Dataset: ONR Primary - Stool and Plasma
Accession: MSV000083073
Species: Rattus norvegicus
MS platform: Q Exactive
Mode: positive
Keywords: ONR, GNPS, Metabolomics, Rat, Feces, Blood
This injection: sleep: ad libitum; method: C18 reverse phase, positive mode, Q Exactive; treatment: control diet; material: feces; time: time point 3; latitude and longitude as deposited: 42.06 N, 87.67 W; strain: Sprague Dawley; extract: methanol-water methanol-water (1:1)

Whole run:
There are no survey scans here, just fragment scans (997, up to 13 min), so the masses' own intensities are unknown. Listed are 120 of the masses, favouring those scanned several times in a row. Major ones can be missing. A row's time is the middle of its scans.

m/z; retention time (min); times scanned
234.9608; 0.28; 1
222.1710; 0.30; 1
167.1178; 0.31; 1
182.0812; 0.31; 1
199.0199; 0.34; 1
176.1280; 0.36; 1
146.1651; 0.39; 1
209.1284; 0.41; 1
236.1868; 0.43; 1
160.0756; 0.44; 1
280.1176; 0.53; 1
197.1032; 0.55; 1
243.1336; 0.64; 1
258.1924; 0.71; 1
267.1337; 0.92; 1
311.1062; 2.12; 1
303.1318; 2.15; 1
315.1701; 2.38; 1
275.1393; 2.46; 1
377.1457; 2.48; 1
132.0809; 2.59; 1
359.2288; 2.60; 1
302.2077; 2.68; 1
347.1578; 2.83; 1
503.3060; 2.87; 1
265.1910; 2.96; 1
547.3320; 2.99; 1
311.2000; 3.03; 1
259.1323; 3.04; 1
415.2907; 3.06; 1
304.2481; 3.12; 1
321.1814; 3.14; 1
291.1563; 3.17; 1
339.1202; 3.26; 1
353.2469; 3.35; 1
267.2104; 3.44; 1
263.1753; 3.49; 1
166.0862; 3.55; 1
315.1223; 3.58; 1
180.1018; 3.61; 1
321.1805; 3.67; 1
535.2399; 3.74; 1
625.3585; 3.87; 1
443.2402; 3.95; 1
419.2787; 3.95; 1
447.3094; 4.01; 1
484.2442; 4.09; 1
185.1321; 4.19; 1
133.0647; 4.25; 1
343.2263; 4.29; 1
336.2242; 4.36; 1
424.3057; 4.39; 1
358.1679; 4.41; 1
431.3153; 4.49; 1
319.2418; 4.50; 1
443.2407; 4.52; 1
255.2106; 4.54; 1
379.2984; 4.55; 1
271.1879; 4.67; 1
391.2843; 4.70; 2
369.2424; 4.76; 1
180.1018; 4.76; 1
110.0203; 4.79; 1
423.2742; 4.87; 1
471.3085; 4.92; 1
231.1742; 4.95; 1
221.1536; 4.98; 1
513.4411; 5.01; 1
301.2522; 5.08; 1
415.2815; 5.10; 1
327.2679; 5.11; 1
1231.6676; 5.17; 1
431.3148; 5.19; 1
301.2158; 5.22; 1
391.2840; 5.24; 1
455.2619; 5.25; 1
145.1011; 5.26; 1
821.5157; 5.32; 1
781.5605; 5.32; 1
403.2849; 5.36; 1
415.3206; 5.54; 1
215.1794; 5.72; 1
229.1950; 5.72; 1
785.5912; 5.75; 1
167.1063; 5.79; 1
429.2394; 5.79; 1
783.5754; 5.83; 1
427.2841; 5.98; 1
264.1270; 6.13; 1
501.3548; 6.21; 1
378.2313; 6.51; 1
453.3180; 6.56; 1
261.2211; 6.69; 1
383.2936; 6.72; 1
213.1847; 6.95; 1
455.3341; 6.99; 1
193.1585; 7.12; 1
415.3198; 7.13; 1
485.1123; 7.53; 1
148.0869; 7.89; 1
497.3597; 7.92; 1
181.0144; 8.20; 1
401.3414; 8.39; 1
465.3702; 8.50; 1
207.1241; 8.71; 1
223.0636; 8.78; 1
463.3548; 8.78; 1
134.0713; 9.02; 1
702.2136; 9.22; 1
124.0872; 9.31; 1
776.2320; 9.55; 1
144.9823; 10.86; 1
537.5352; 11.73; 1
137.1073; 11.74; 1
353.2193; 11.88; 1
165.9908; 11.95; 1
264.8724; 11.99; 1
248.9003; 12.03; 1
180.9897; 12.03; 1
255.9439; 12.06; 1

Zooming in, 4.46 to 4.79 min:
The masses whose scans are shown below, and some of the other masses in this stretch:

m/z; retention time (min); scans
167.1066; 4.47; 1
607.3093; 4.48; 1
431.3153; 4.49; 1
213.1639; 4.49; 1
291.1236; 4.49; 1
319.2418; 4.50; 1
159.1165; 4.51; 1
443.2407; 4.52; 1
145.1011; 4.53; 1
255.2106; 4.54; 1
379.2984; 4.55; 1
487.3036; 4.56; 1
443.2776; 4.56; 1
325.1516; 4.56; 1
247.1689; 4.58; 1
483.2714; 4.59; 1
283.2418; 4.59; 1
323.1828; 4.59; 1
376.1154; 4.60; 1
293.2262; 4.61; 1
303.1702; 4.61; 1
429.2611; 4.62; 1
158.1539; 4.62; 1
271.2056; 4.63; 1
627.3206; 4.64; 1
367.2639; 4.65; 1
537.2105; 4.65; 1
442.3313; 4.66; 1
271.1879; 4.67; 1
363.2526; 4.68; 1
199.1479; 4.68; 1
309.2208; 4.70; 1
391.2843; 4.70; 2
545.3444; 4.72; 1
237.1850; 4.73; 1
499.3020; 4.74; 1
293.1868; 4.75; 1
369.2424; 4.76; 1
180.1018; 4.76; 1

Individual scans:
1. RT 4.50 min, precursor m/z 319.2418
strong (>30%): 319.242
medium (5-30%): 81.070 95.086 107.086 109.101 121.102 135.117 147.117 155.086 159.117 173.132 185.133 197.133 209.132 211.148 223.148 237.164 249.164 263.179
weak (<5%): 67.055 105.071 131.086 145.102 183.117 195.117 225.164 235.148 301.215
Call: Best ion formula, uncertain: C24H31+. Estimated probability 0.77.
Peak formulas, by exact mass:
319.242 = C24H31+ precursor
249.164 = C19H21+ (C5H10 lost)
237.164 = C18H21+ (C6H10 lost)
235.148 = C18H19+ (C6H12 lost)
225.164 = C17H21+ (C7H10 lost)
223.148 = C17H19+ (C7H12 lost)
211.148 = C16H19+ (C8H12 lost)
209.132 = C16H17+ (C8H14 lost)
197.133 = C15H17+ (C9H14 lost)
195.117 = C15H15+ (C9H16 lost)
185.133 = C14H17+ (C10H14 lost)
183.117 = C14H15+ (C10H16 lost)
173.132 = C13H17+ (C11H14 lost)
159.117 = C12H15+ (C12H16 lost)
155.086 = C12H11+ (C12H20 lost)
147.117 = C11H15+ (C13H16 lost)
145.102 = C11H13+ (C13H18 lost)
135.117 = C10H15+ (C14H16 lost)
131.086 = C10H11+ (C14H20 lost)
121.102 = C9H13+ (C15H18 lost)
109.101 = C8H13+
107.086 = C8H11+
105.071 = C8H9+
95.086 = C7H11+
81.070 = C6H9+
67.055 = C5H7+

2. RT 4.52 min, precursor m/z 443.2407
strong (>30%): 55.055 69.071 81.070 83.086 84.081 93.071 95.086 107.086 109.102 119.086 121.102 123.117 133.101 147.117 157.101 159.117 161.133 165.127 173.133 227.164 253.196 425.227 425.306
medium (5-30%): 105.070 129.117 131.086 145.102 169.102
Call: By mass alone: 173.133 C13H17+, 169.102 C13H13+, 165.127 C11H17O+, 161.133 C12H17+, 159.117 C12H15+, 157.101 C12H13+, 147.117 C11H15+, 145.102 C11H13+, 131.086 C10H11+, 123.117 C9H15+, 121.102 C9H13+, 119.086 C9H11+, 109.102 C8H13+, 107.086 C8H11+, 105.070 C8H9+, 95.086 C7H11+, 84.081 C5H10N+, 81.070 C6H9+. Possible markers: 84.081 (lysine or pipecolate immonium).

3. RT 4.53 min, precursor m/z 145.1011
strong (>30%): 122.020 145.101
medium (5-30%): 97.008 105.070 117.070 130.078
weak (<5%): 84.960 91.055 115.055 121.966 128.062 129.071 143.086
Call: The ion is C11H13+.

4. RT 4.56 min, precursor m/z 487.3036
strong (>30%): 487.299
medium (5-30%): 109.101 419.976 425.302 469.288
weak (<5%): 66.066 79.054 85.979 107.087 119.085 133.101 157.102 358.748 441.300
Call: Neutral losses: CH2O2 to 441.300. By mass alone: 157.102 C12H13+, 133.101 C10H13+, 119.085 C9H11+, 109.101 C8H13+, 79.054 C6H7+.

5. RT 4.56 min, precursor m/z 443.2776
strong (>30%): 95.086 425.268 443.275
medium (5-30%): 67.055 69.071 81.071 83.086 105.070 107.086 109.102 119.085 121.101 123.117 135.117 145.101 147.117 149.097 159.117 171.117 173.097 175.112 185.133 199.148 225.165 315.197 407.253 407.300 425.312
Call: Neutral losses: H2O to 425.268. By mass alone: 171.117 C13H15+, 159.117 C12H15+, 149.097 C10H13O+, 147.117 C11H15+, 145.101 C11H13+, 135.117 C10H15+, 123.117 C9H15+, 121.101 C9H13+, 119.085 C9H11+, 109.102 C8H13+, 107.086 C8H11+, 105.070 C8H9+, 95.086 C7H11+.

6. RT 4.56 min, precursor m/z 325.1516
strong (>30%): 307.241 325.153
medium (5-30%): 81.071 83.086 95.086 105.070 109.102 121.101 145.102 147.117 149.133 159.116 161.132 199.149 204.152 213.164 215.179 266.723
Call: The ion is C17H22N2NaO3+. Another ion of the same compound would help confirm this. Estimated probability 0.97.
Peak formulas, by exact mass:
325.153 = C17H22N2NaO3+ precursor
213.164 = C16H21+ (CHN2NaO3 lost)
204.152 = C14H20O+•
199.149 = C15H19+ (C2H3N2NaO3 lost)
161.132 = C12H17+ (C5H5N2NaO3 lost)
159.116 = C12H15+ (C5H7N2NaO3 lost)
149.133 = C11H17+ (C6H5N2NaO3 lost)
147.117 = C11H15+ (C6H7N2NaO3 lost)
145.102 = C11H13+ (C6H9N2NaO3 lost)
121.101 = C9H13+
109.102 = C8H13+
105.070 = C8H9+
95.086 = C7H11+
83.086 = C6H11+
81.071 = C6H9+

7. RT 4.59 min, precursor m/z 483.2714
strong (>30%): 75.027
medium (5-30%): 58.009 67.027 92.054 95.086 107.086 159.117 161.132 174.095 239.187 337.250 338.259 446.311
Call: By mass alone: 161.132 C12H17+, 159.117 C12H15+, 107.086 C8H11+, 95.086 C7H11+.

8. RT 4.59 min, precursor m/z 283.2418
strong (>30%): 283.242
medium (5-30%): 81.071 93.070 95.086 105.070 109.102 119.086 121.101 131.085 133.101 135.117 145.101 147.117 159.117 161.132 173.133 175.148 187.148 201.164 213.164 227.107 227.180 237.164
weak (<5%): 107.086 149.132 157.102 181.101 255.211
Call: Best ion formula, uncertain: C21H31+. Estimated probability 0.50.
Peak formulas, by exact mass:
283.242 = C21H31+ precursor
255.211 = C19H27+ (C2H4 lost)
227.180 = C17H23+ (C4H8 lost)
213.164 = C16H21+ (C5H10 lost)
201.164 = C15H21+ (C6H10 lost)
187.148 = C14H19+ (C7H12 lost)
175.148 = C13H19+ (C8H12 lost)
173.133 = C13H17+ (C8H14 lost)
161.132 = C12H17+ (C9H14 lost)
159.117 = C12H15+ (C9H16 lost)
157.102 = C12H13+ (C9H18 lost)
149.132 = C11H17+ (C10H14 lost)
147.117 = C11H15+ (C10H16 lost)
145.101 = C11H13+ (C10H18 lost)
135.117 = C10H15+ (C11H16 lost)
133.101 = C10H13+ (C11H18 lost)
131.085 = C10H11+ (C11H20 lost)
121.101 = C9H13+ (C12H18 lost)
119.086 = C9H11+ (C12H20 lost)
109.102 = C8H13+ (C13H18 lost)
107.086 = C8H11+ (C13H20 lost)
105.070 = C8H9+ (C13H22 lost)
95.086 = C7H11+ (C14H20 lost)
93.070 = C7H9+ (C14H22 lost)
81.071 = C6H9+

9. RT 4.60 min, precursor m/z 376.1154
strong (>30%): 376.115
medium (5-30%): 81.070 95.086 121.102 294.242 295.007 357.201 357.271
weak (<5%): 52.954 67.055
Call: Tentatively duometacin, COc1ccc(C(=O)c2c(C)n(CC(=O)O)c3cc(OC)ccc23)cc1 (C20H19NO5, [M+Na]+).

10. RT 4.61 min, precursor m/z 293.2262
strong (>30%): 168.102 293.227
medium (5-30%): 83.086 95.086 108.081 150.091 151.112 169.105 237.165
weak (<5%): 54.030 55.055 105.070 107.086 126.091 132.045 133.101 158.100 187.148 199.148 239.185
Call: Best ion formula, uncertain: C22H29+. Another ion of the same compound would help confirm this. Some main peaks are unassigned, so the spectrum may be mixed.

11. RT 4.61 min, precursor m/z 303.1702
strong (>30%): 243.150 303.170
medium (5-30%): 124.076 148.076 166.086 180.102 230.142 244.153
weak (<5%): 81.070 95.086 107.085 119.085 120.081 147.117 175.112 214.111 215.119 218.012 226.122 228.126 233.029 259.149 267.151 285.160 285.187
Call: [M+H]+ of C17H22N2O3; a weak lead is CCC1=C(C)C(=O)NC1=Cc1[nH]c(C)c(CCC(=O)O)c1C or something close to it. Estimated probability 0.52.
Peak formulas, by exact mass:
303.170 = C17H23N2O3+ precursor
285.160 = C17H21N2O2+ (H2O lost)
243.150 = C15H19N2O+ (C2H4O2 lost)
180.102 = C10H14NO2+ (C7H9NO lost)
166.086 = C9H12NO2+ (C8H11NO lost)
148.076 = C9H10NO+ (C8H13NO2 lost)
124.076 = C7H10NO+ (C10H13NO2 lost)
Possible structures for C17H22N2O3 [M+H]+ (probability):
29% CCC1=C(C)C(=O)NC1=Cc1[nH]c(C)c(CCC(=O)O)c1C
5% CCC1=C(CC)C(=Cc2[nH]cc(CCC(=O)O)c2C)NC1=O
4% CCC1=C(C)C(=O)NC1=Cc1cc(C)c(CCCC(=O)O)[nH]1
62% other

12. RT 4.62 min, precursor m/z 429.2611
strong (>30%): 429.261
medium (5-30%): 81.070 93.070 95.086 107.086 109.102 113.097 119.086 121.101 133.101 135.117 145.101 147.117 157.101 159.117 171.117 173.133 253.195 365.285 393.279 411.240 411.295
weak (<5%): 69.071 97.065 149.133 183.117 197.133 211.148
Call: Ion C24H38NaO5+, likely [M+Na]+ of C24H38O5; structure open. Estimated probability 0.75.
Peak formulas, by exact mass:
429.261 = C24H38NaO5+ precursor
253.195 = C19H25+
211.148 = C16H19+
197.133 = C15H17+
183.117 = C14H15+
173.133 = C13H17+
171.117 = C13H15+
159.117 = C12H15+
157.101 = C12H13+
149.133 = C11H17+
147.117 = C11H15+
145.101 = C11H13+
135.117 = C10H15+
133.101 = C10H13+
121.101 = C9H13+
119.086 = C9H11+
113.097 = C7H13O+
109.102 = C8H13+
107.086 = C8H11+
97.065 = C6H9O+
95.086 = C7H11+
93.070 = C7H9+
81.070 = C6H9+
69.071 = C5H9+
Possible structures for C24H38O5 [M+Na]+ (probability):
18% 3beta,7alpha,12alpha-Trihydroxychol-5-en-24-oic Acid, CC(CCC(=O)O)C1CCC2C3C(O)C=C4CC(O)CCC4(C)C3CC(O)C12C
82% other

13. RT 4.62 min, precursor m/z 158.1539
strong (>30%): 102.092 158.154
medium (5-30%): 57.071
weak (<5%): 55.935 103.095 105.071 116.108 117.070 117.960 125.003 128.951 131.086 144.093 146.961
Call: Ion C9H20NO+, likely [M+H]+ of C9H19NO; structure open. A better scan would help confirm this. Estimated probability 0.79.
Peak formulas, by exact mass:
158.154 = C9H20NO+ precursor
102.092 = C5H12NO+ (C4H8 lost)
57.071 = C4H9+ (C5H11NO lost)

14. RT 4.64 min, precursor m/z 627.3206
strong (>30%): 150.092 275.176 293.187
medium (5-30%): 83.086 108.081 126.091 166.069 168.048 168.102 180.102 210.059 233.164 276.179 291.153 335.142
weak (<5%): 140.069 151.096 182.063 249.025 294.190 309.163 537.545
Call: Best ion formula, uncertain: C33H47N4O6S+. Estimated probability 0.81.
Peak formulas, by exact mass:
293.187 = C16H25N2O3+
291.153 = C16H23N2OS+
275.176 = C16H23N2O2+
233.164 = C14H21N2O+
210.059 = C10H12NO2S+
182.063 = C9H12NOS+
180.102 = C10H14NO2+
168.102 = C9H14NO2+
168.048 = C8H10NOS+
166.069 = C9H12NS+
150.092 = C9H12NO+
126.091 = C7H12NO+
108.081 = C7H10N+
83.086 = C6H11+

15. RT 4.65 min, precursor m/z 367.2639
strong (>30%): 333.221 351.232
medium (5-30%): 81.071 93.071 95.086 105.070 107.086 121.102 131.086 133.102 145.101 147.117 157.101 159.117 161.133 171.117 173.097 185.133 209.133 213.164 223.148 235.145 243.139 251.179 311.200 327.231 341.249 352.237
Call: Best ion formula, uncertain: C25H35O2+. Estimated probability 0.64.
Peak formulas, by exact mass:
351.232 = C24H31O2+ (CH4 lost)
341.249 = C23H33O2+ (C2H2 lost)
333.221 = C24H29O+
251.179 = C19H23+ (C6H12O2 lost)
243.139 = C16H19O2+ (C9H16 lost)
223.148 = C17H19+ (C8H16O2 lost)
213.164 = C16H21+ (C9H14O2 lost)
209.133 = C16H17+ (C9H18O2 lost)
185.133 = C14H17+ (C11H18O2 lost)
173.097 = C12H13O+ (C13H22O lost)
171.117 = C13H15+ (C12H20O2 lost)
161.133 = C12H17+
159.117 = C12H15+
157.101 = C12H13+
147.117 = C11H15+
145.101 = C11H13+
133.102 = C10H13+
131.086 = C10H11+
121.102 = C9H13+
107.086 = C8H11+
105.070 = C8H9+
95.086 = C7H11+
93.071 = C7H9+
81.071 = C6H9+
Possible structures for C25H38O4 [M+H-2H2O]+ (probability):
5% 5beta-Cholanic acid 3,7-dione methyl ester, COC(=O)CCC(C)C1CCC2C3C(=O)CC4CC(=O)CCC4(C)C3CCC12C
4% COC(=O)CCC(C)C1CCC2C3C(=O)CC4C5OC5CCC4(C)C3CCC12C
4% Methyl 3,6-dioxo-5beta-cholan-24-oate, COC(=O)CCC(C)C1CCC2C3CC(=O)C4CC(=O)CCC4(C)C3CCC12C
87% other

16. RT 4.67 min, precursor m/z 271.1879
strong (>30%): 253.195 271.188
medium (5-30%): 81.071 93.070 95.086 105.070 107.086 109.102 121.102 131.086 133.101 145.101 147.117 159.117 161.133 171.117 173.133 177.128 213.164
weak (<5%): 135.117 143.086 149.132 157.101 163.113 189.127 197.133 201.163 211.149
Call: Unassigned.

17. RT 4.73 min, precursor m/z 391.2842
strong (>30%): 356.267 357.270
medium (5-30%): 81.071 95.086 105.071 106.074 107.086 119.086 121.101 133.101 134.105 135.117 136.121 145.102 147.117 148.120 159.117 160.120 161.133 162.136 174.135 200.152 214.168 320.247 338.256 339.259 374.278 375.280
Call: Best ion formula, uncertain: C24H39O4+. Some main peaks are unassigned, so the spectrum may be mixed.

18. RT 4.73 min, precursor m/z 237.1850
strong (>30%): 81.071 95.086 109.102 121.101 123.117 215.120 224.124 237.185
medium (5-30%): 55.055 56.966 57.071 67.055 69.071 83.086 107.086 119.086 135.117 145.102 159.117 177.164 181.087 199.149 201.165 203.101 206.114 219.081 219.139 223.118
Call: Ion C15H25O2+, likely [M+H]+ of C15H24O2; structure open. Estimated probability 0.72.
Peak formulas, by exact mass:
237.185 = C15H25O2+ precursor
177.164 = C13H21+ (C2H4O2 lost)
159.117 = C12H15+
135.117 = C10H15+ (C5H10O2 lost)
123.117 = C9H15+ (C6H10O2 lost)
121.101 = C9H13+ (C6H12O2 lost)
119.086 = C9H11+ (C6H14O2 lost)
109.102 = C8H13+ (C7H12O2 lost)
107.086 = C8H11+ (C7H14O2 lost)
95.086 = C7H11+ (C8H14O2 lost)
83.086 = C6H11+ (C9H14O2 lost)
81.071 = C6H9+ (C9H16O2 lost)
69.071 = C5H9+ (C10H16O2 lost)
67.055 = C5H7+ (C10H18O2 lost)
57.071 = C4H9+ (C11H16O2 lost)
55.055 = C4H7+ (C11H18O2 lost)
Possible structures for C15H24O2 [M+H]+ (probability):
10% farnesoic acid, CC(C)=CCCC(C)=CCCC(C)=CC(=O)O
3% CC1=C(CC2CC(=O)OC2C)C(C)(C)CCC1
3% 3,5,6,10-tetramethylundeca-2,4,9-trienoic acid, CC(C)=CCCC(C)C(C)=CC(C)=CC(=O)O
84% other

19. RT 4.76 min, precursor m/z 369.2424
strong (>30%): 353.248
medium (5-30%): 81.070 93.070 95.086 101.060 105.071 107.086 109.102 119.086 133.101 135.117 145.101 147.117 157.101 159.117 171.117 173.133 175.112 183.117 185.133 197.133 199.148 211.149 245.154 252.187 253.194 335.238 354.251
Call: The ion is C24H33O3+. Estimated probability 0.98. Likely class: Steroids and steroid derivatives. A better scan would help confirm this.
Peak formulas, by exact mass:
252.187 = C19H24+•
245.154 = C16H21O2+ (C8H12O lost)
211.149 = C16H19+ (C8H14O3 lost)
199.148 = C15H19+ (C9H14O3 lost)
197.133 = C15H17+ (C9H16O3 lost)
185.133 = C14H17+ (C10H16O3 lost)
183.117 = C14H15+ (C10H18O3 lost)
175.112 = C12H15O+ (C12H18O2 lost)
173.133 = C13H17+ (C11H16O3 lost)
171.117 = C13H15+ (C11H18O3 lost)
159.117 = C12H15+
157.101 = C12H13+
147.117 = C11H15+
145.101 = C11H13+
135.117 = C10H15+
133.101 = C10H13+
119.086 = C9H11+
109.102 = C8H13+
107.086 = C8H11+
105.071 = C8H9+
101.060 = C5H9O2+
95.086 = C7H11+
93.070 = C7H9+
81.070 = C6H9+

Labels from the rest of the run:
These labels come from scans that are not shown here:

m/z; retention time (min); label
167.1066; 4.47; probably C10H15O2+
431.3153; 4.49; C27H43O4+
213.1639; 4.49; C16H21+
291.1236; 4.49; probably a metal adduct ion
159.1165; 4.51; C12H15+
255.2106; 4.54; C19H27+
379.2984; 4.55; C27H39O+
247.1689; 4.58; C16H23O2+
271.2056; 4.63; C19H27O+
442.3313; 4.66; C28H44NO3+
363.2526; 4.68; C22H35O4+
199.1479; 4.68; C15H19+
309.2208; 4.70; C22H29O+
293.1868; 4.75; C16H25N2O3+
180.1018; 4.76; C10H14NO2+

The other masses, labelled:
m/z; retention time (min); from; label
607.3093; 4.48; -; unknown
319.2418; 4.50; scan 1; tentatively C24H31+
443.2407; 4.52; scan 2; unknown
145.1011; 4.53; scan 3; probably C11H13+
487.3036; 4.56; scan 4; unknown
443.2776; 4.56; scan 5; unknown
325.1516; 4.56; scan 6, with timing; probably [M+Na]+ of the molecule that gives 303.1702 (tentatively CCC1=C(C)C(=O)NC1=Cc1[nH]c(C)c(CCC(=O)O)c1C or an isomer)
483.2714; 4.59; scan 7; unknown
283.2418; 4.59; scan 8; tentatively C21H31+
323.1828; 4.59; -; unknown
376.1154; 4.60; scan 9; tentatively duometacin, C20H19NO5 [M+Na]+
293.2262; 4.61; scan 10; tentatively C22H29+ (the spectrum may be mixed)
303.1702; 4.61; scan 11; tentatively CCC1=C(C)C(=O)NC1=Cc1[nH]c(C)c(CCC(=O)O)c1C or an isomer, C17H22N2O3 [M+H]+
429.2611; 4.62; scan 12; probably C24H38O5 [M+Na]+
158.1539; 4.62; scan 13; probably C9H19NO [M+H]+
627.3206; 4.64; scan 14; tentatively C33H47N4O6S+
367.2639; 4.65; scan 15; tentatively C25H35O2+
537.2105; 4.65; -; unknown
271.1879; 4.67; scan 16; unknown
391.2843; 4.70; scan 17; tentatively C24H39O4+ (the spectrum may be mixed)
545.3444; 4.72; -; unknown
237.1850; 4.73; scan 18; probably C15H24O2 [M+H]+
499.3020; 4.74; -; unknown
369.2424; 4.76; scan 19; probably C24H33O3+

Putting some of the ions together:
- At 4.61 min, 2 masses probably come from one molecule, tentatively CCC1=C(C)C(=O)NC1=Cc1[nH]c(C)c(CCC(=O)O)c1C or an isomer (C17H22N2O3): 303.1702 [M+H]+ and 325.1516 [M+Na]+.